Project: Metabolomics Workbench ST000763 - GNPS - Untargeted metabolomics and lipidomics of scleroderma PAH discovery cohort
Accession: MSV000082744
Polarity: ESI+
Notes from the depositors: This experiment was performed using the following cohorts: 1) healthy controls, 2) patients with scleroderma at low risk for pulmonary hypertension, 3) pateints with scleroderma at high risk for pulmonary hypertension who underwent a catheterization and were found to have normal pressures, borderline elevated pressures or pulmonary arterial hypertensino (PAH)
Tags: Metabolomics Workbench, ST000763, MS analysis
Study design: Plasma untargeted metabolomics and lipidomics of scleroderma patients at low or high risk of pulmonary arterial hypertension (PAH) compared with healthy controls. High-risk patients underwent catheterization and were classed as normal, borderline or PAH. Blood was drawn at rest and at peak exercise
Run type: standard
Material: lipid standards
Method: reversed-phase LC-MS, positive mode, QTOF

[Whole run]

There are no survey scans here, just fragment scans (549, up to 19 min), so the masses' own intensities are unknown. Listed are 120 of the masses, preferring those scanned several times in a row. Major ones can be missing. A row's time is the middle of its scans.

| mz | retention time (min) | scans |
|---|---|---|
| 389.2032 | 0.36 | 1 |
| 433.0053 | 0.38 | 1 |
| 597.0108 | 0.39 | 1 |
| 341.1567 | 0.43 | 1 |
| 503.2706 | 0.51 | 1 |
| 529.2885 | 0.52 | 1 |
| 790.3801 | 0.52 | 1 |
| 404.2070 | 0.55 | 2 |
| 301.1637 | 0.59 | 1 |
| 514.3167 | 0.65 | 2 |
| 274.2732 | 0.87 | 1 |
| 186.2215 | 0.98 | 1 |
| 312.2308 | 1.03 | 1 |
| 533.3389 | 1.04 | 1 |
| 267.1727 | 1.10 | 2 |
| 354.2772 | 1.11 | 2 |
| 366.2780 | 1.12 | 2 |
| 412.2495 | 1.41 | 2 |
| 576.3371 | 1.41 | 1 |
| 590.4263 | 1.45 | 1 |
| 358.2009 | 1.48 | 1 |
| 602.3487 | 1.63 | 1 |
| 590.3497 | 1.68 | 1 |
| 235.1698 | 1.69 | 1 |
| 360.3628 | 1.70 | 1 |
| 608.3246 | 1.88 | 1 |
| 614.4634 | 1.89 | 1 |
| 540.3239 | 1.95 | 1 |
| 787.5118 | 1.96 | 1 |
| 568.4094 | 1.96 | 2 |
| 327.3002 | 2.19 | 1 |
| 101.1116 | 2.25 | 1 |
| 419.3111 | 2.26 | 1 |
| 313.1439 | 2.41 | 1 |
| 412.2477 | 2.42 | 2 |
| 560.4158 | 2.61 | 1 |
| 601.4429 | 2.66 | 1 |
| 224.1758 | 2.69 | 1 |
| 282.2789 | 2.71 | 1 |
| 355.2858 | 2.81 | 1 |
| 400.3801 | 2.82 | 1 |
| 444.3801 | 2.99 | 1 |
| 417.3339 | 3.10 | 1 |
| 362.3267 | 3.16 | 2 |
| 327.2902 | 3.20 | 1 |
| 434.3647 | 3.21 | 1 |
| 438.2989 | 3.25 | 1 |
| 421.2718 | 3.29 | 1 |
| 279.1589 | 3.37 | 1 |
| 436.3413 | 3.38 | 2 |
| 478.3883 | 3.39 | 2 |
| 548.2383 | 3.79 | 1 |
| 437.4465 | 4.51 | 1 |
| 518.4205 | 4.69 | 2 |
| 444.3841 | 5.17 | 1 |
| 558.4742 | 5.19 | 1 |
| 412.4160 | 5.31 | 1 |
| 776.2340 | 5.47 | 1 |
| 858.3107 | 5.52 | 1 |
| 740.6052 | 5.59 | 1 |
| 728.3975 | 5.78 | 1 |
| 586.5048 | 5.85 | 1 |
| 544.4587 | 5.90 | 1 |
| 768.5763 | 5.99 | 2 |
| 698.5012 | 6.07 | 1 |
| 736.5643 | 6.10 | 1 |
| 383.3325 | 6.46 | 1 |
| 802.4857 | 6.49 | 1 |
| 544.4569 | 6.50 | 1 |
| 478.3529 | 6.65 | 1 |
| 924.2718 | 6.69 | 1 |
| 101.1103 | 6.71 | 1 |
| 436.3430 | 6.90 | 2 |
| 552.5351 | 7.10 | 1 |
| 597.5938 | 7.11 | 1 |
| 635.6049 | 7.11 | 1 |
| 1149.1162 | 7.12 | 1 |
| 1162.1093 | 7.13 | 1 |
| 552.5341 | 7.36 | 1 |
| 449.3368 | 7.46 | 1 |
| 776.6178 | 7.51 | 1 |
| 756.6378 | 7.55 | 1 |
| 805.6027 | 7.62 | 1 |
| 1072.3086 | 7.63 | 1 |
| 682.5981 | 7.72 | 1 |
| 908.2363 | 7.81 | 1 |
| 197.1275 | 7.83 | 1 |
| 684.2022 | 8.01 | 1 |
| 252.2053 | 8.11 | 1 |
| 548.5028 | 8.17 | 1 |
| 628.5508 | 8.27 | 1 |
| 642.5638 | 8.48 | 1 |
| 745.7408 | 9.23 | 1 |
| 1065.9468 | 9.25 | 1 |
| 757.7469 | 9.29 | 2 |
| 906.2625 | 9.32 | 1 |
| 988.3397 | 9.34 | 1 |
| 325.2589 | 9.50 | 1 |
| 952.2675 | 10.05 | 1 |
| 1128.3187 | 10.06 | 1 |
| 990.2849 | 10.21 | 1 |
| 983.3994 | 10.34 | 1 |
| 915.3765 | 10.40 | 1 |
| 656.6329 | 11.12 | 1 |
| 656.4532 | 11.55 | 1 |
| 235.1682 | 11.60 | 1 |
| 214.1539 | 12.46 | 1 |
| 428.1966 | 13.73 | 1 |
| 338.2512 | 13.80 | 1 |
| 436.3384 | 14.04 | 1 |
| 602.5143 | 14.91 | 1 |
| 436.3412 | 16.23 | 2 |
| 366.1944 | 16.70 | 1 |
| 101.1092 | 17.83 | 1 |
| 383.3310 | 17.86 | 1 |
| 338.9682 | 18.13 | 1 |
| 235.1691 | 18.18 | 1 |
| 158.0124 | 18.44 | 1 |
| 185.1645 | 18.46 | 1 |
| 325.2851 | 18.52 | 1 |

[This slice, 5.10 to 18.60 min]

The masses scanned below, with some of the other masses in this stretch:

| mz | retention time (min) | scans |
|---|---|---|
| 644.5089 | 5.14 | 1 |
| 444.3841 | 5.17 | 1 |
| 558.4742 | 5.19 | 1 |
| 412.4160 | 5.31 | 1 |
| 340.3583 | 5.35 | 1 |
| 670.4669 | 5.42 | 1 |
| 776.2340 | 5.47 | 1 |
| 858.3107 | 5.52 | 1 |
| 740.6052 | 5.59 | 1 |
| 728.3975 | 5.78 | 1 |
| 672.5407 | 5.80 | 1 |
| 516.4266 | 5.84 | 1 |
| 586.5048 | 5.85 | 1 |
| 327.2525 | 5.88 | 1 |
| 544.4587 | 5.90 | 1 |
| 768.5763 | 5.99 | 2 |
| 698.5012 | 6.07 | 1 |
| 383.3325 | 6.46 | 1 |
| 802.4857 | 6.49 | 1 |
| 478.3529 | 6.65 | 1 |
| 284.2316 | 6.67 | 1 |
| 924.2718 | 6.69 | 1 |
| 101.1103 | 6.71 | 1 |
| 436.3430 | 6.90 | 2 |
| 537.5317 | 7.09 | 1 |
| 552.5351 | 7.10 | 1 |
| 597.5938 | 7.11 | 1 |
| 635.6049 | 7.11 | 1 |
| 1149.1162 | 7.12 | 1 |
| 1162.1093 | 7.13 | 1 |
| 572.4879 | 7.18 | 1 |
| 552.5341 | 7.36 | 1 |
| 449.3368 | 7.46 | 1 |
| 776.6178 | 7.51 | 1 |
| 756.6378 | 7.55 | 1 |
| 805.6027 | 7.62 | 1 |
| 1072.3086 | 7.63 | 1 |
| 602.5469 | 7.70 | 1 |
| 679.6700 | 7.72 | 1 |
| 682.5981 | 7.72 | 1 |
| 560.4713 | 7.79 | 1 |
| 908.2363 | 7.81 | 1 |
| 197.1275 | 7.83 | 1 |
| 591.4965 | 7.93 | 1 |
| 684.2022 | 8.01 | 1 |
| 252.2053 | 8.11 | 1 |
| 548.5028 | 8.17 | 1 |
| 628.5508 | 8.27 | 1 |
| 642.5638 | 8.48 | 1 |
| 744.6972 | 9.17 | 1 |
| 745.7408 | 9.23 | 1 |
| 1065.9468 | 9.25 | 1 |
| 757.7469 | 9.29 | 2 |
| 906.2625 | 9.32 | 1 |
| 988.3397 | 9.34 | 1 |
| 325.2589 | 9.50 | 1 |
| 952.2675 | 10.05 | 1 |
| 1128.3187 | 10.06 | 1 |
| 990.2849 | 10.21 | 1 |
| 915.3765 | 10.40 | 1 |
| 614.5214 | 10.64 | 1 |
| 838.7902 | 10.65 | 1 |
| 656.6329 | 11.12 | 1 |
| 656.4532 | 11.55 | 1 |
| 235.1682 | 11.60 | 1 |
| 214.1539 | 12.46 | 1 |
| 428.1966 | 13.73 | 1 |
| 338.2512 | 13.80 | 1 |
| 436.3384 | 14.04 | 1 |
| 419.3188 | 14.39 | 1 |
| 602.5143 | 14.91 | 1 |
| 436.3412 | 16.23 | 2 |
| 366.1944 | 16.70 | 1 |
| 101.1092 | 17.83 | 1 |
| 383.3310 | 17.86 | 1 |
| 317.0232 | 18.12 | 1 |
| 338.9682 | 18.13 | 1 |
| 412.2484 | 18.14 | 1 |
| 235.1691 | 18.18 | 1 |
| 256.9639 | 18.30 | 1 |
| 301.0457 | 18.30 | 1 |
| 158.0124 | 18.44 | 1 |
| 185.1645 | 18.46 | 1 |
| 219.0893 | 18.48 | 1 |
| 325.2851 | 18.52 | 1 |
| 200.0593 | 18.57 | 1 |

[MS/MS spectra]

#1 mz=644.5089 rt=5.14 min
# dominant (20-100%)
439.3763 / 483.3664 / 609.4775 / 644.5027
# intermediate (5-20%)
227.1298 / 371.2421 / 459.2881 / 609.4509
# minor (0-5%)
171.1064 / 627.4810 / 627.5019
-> Candidate ion formulas, none certain: C36H70NO8+ 0.80.

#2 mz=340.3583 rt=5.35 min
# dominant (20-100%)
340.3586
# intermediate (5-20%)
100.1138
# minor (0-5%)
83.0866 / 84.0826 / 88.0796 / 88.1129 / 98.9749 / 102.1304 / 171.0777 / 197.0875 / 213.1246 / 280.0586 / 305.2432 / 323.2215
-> Ion formula probably C22H46NO+. This scan alone may not settle the call.

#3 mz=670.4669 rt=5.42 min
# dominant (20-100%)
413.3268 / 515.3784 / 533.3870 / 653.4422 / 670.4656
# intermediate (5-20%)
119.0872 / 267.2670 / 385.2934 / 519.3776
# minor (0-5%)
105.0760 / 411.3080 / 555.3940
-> Neutral losses: NH3 to 653.4422. Peaks explained: 653.4422 C40H61O7+, 413.3268 C24H45O5+, 267.2670 C18H35O+. Ion formula probably C40H64NO7+. (p = 0.87)

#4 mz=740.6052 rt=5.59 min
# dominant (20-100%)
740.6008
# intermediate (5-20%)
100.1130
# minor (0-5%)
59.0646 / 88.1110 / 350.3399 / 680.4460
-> Low-mass fragments fit 100.1130 C6H14N+, 88.1110 C5H14N+. Candidate ion formulas, none certain: C43H82NO8+ 0.29.

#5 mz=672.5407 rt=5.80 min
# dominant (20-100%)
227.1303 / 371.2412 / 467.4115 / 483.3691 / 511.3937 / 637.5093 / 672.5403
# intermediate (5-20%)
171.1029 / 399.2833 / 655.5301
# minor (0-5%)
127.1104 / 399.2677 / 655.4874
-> Assigned ions: 637.5093 C38H69O7+, 467.4115 C29H55O4+. Ion formula C38H74NO8+; adduct and structure open. (p = 0.97) Class: Glycerolipids.

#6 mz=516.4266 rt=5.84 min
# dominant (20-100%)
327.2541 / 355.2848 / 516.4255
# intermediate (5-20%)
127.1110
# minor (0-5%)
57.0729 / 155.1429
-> Assigned ions: 355.2848 C21H39O4+, 327.2541 C19H35O4+. Likely formula C29H54O6 ([M+NH4]+, ion C29H58NO6+). (p = 0.99) Class: Glycerolipids.

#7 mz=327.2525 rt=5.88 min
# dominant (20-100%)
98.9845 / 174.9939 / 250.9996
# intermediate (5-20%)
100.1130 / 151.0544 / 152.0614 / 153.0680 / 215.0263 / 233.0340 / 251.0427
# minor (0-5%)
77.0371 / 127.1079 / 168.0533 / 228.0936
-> Ion formula probably C19H35O4+. The call may need more than this one scan.

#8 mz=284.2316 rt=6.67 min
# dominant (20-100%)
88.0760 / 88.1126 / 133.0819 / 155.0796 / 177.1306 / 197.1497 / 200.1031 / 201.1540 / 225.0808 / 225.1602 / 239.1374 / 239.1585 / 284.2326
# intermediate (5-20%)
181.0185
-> Low-mass fragments fit 88.1126 C5H14N+, 88.0760 C4H10NO+.

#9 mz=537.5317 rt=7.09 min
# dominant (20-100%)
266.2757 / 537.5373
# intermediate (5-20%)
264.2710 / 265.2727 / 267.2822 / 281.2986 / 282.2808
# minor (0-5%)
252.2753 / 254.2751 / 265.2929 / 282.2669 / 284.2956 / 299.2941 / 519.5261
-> Ion formula probably C34H69N2O2+. This scan alone may not settle the call.

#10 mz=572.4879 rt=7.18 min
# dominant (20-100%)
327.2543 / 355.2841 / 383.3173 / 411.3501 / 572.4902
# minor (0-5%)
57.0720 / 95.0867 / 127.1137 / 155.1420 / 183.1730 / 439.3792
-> Level 3: TG 30:0 | C33H62O6 | [M+NH4]+.

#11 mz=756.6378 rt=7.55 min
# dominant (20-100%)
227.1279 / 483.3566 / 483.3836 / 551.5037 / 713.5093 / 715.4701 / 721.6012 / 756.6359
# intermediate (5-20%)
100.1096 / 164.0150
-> Neutral losses: H2O + NH3 to 721.6012. Ion formula C44H86NO8+; adduct and structure open. This scan alone may not settle the call.

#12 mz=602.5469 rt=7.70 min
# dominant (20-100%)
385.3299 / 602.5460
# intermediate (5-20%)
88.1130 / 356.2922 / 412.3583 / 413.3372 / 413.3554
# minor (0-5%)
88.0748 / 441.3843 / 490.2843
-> Probably Cer 37:1;O2, C37H73NO3, as [M+Na]+. This ion alone may not settle the call. (p = 0.75)

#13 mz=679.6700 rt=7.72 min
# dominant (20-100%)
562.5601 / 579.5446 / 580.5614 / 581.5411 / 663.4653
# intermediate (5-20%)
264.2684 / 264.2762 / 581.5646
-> Tentatively the lipid Cer 43:2;O2 (C43H83NO3, [M+NH4]+). (p = 0.57)

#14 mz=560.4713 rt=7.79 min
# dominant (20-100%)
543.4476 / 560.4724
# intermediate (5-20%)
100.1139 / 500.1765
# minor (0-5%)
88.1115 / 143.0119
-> Neutral losses: NH3 to 543.4476. Ion formula probably C32H66NO4S+. (p = 0.51)

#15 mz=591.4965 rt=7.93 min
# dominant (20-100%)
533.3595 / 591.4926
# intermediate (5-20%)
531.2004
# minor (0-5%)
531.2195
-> Ion formula C35H68NaO5+; adduct and structure open. This ion alone may not settle the call.

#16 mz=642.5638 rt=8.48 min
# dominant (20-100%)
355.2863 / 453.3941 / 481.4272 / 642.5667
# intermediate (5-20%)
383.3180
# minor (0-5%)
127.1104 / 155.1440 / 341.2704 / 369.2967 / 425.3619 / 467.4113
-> Level 3: TG 35:0 | C38H72O6 | [M+NH4]+.

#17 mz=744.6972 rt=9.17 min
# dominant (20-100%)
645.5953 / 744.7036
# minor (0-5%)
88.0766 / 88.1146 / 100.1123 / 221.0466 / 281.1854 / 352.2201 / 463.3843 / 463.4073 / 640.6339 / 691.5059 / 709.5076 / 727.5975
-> Low-mass fragments fit 100.1123 C6H14N+, 88.0766 C4H10NO+. Candidate ion formulas, none certain: C47H90N3O3+ 0.37.

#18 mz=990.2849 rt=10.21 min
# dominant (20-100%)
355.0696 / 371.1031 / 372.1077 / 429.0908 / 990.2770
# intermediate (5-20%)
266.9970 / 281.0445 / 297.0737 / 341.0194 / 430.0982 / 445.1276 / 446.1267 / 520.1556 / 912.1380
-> Likely siloxane background ion. (p = 0.95)

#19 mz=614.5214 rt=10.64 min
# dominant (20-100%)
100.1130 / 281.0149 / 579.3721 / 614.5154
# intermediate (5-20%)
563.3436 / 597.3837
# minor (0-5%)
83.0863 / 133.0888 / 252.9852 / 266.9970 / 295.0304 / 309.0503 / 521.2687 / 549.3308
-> Low-mass fragments fit 100.1130 C6H14N+, 83.0863 C6H11+.

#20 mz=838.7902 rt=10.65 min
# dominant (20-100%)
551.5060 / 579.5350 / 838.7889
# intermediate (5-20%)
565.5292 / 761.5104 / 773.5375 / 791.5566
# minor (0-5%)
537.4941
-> Ion formula probably C52H104NO6+.

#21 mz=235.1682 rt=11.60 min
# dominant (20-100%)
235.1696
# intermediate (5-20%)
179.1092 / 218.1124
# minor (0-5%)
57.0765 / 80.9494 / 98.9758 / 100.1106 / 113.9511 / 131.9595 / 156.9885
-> Ion formula probably C15H23O2+. The call may need more than this one scan.

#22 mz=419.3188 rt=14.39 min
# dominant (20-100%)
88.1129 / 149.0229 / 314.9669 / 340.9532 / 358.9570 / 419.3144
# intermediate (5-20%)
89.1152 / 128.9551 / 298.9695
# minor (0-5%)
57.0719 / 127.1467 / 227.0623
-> Ion formula probably C26H43O4+. This scan alone may not settle the call.

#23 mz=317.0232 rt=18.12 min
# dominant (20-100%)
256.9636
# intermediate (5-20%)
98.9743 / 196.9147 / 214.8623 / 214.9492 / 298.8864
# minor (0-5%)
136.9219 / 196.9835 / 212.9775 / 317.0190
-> Likely inorganic or metal-containing ion. (p = 0.80)

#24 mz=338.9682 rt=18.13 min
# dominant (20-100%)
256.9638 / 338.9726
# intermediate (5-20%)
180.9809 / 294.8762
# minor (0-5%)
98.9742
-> Likely inorganic or metal-containing ion. This scan alone may not settle the call. (p = 0.76)

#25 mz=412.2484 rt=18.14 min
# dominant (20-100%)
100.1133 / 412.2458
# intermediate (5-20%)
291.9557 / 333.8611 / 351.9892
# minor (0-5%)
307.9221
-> Likely formula C25H33NO4 ([M+H]+, ion C25H34NO4+). (p = 0.76)

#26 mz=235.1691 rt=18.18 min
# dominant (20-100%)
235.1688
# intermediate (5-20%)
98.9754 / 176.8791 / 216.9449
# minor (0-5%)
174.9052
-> Ion formula probably C15H23O2+. This scan alone may not settle the call.

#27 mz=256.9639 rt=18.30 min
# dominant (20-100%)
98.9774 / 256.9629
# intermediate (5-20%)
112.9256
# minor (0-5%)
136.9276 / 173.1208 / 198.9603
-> Likely inorganic or metal-containing ion. This scan alone may not settle the call. (p = 0.78)

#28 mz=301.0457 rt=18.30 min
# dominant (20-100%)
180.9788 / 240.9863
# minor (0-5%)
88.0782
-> Likely inorganic or metal-containing ion. This scan alone may not settle the call. (p = 0.72)

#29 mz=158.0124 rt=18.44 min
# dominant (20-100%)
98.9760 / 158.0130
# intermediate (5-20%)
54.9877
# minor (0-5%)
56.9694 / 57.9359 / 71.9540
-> Ion formula probably C2H8NO5S+. (p = 0.76) Class: Organic sulfuric acids and derivatives.

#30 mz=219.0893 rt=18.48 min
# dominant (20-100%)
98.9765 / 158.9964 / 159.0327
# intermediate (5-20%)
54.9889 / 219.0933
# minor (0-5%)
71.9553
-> Likely metal adduct ion. (p = 0.71)

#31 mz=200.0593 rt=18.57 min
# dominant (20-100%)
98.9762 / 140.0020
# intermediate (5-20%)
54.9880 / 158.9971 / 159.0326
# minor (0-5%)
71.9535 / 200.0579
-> Probably not a sample metabolite as such: calcium adduct ion, CaC7H14NO3+. (p = 0.58)

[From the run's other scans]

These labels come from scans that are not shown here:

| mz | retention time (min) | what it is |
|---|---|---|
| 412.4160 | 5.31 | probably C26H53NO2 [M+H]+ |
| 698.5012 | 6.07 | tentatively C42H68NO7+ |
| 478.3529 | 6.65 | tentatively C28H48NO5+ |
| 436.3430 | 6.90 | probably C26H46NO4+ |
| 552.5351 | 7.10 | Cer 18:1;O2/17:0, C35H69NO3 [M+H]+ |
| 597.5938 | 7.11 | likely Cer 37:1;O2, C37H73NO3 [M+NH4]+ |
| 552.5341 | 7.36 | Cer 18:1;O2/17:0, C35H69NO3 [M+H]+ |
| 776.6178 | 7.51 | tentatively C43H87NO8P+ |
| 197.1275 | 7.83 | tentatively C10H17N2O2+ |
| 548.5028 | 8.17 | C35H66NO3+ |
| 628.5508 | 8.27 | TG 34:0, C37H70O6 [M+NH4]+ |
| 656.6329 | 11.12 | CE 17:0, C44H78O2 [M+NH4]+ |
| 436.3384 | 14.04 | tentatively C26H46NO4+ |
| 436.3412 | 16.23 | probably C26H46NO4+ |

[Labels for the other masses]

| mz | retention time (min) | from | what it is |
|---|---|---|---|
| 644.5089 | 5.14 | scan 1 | unlabelled |
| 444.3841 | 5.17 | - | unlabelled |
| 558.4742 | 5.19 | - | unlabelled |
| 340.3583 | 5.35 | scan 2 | tentatively C22H46NO+ |
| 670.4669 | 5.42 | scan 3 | tentatively C40H64NO7+ |
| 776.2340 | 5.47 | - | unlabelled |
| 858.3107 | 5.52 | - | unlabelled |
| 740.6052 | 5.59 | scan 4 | unlabelled |
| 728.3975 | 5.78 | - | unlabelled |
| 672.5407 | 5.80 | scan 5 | C38H74NO8+ |
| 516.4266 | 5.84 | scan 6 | probably C29H54O6 [M+NH4]+ |
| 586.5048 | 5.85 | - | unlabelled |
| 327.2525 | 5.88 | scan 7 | tentatively C19H35O4+ |
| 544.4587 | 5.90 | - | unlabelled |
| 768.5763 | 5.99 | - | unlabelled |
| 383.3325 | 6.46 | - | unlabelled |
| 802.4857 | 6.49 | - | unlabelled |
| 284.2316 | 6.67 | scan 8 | unlabelled |
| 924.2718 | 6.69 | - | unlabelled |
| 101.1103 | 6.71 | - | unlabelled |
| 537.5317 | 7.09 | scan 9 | tentatively C34H69N2O2+ |
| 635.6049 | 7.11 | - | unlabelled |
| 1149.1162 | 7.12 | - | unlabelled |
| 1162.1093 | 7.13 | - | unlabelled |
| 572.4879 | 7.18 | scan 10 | TG 30:0, C33H62O6 [M+NH4]+ |
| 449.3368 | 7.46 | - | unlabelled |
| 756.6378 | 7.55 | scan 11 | probably C44H86NO8+ |
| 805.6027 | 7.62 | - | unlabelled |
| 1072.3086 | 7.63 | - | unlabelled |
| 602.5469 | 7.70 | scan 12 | likely Cer 37:1;O2, C37H73NO3 [M+Na]+ |
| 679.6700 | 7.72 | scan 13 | tentatively Cer 43:2;O2, C43H83NO3 [M+NH4]+ |
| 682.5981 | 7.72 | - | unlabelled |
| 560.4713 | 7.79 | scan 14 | tentatively C32H66NO4S+ |
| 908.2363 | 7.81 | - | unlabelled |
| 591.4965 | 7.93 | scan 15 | probably C35H68NaO5+ |
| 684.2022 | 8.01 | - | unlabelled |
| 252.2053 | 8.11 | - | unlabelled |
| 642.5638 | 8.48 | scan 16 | TG 35:0, C38H72O6 [M+NH4]+ |
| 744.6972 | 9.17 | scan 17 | unlabelled |
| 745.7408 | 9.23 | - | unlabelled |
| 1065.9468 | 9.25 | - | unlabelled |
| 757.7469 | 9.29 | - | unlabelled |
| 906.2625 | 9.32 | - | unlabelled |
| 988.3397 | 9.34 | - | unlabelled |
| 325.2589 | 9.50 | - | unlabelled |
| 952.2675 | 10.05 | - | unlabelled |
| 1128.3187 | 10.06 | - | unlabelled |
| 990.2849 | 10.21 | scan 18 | probably a siloxane background ion |
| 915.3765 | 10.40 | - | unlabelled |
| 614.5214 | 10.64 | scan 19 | unlabelled |
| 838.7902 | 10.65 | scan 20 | tentatively C52H104NO6+ |
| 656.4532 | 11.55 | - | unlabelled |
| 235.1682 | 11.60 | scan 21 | tentatively C15H23O2+ |
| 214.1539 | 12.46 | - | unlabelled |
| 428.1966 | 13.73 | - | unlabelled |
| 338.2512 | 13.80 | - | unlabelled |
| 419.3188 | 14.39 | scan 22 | tentatively C26H43O4+ |
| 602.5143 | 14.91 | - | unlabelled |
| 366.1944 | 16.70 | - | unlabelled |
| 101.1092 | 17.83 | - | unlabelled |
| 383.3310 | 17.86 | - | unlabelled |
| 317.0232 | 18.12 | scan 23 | probably an inorganic or metal-containing ion |
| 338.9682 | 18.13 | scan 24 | probably an inorganic or metal-containing ion |
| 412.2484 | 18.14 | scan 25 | probably C25H33NO4 [M+H]+ |
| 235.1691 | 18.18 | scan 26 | tentatively C15H23O2+ |
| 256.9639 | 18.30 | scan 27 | probably an inorganic or metal-containing ion |
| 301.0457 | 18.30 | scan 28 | probably an inorganic or metal-containing ion |
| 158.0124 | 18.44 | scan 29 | tentatively C2H8NO5S+ |
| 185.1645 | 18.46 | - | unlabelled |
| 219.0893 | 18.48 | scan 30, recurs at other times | probably a metal adduct ion (perhaps background, or a peak's tail) |
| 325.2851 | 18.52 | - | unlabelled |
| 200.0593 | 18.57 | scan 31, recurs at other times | probably a calcium adduct ion (perhaps background, or a peak's tail) |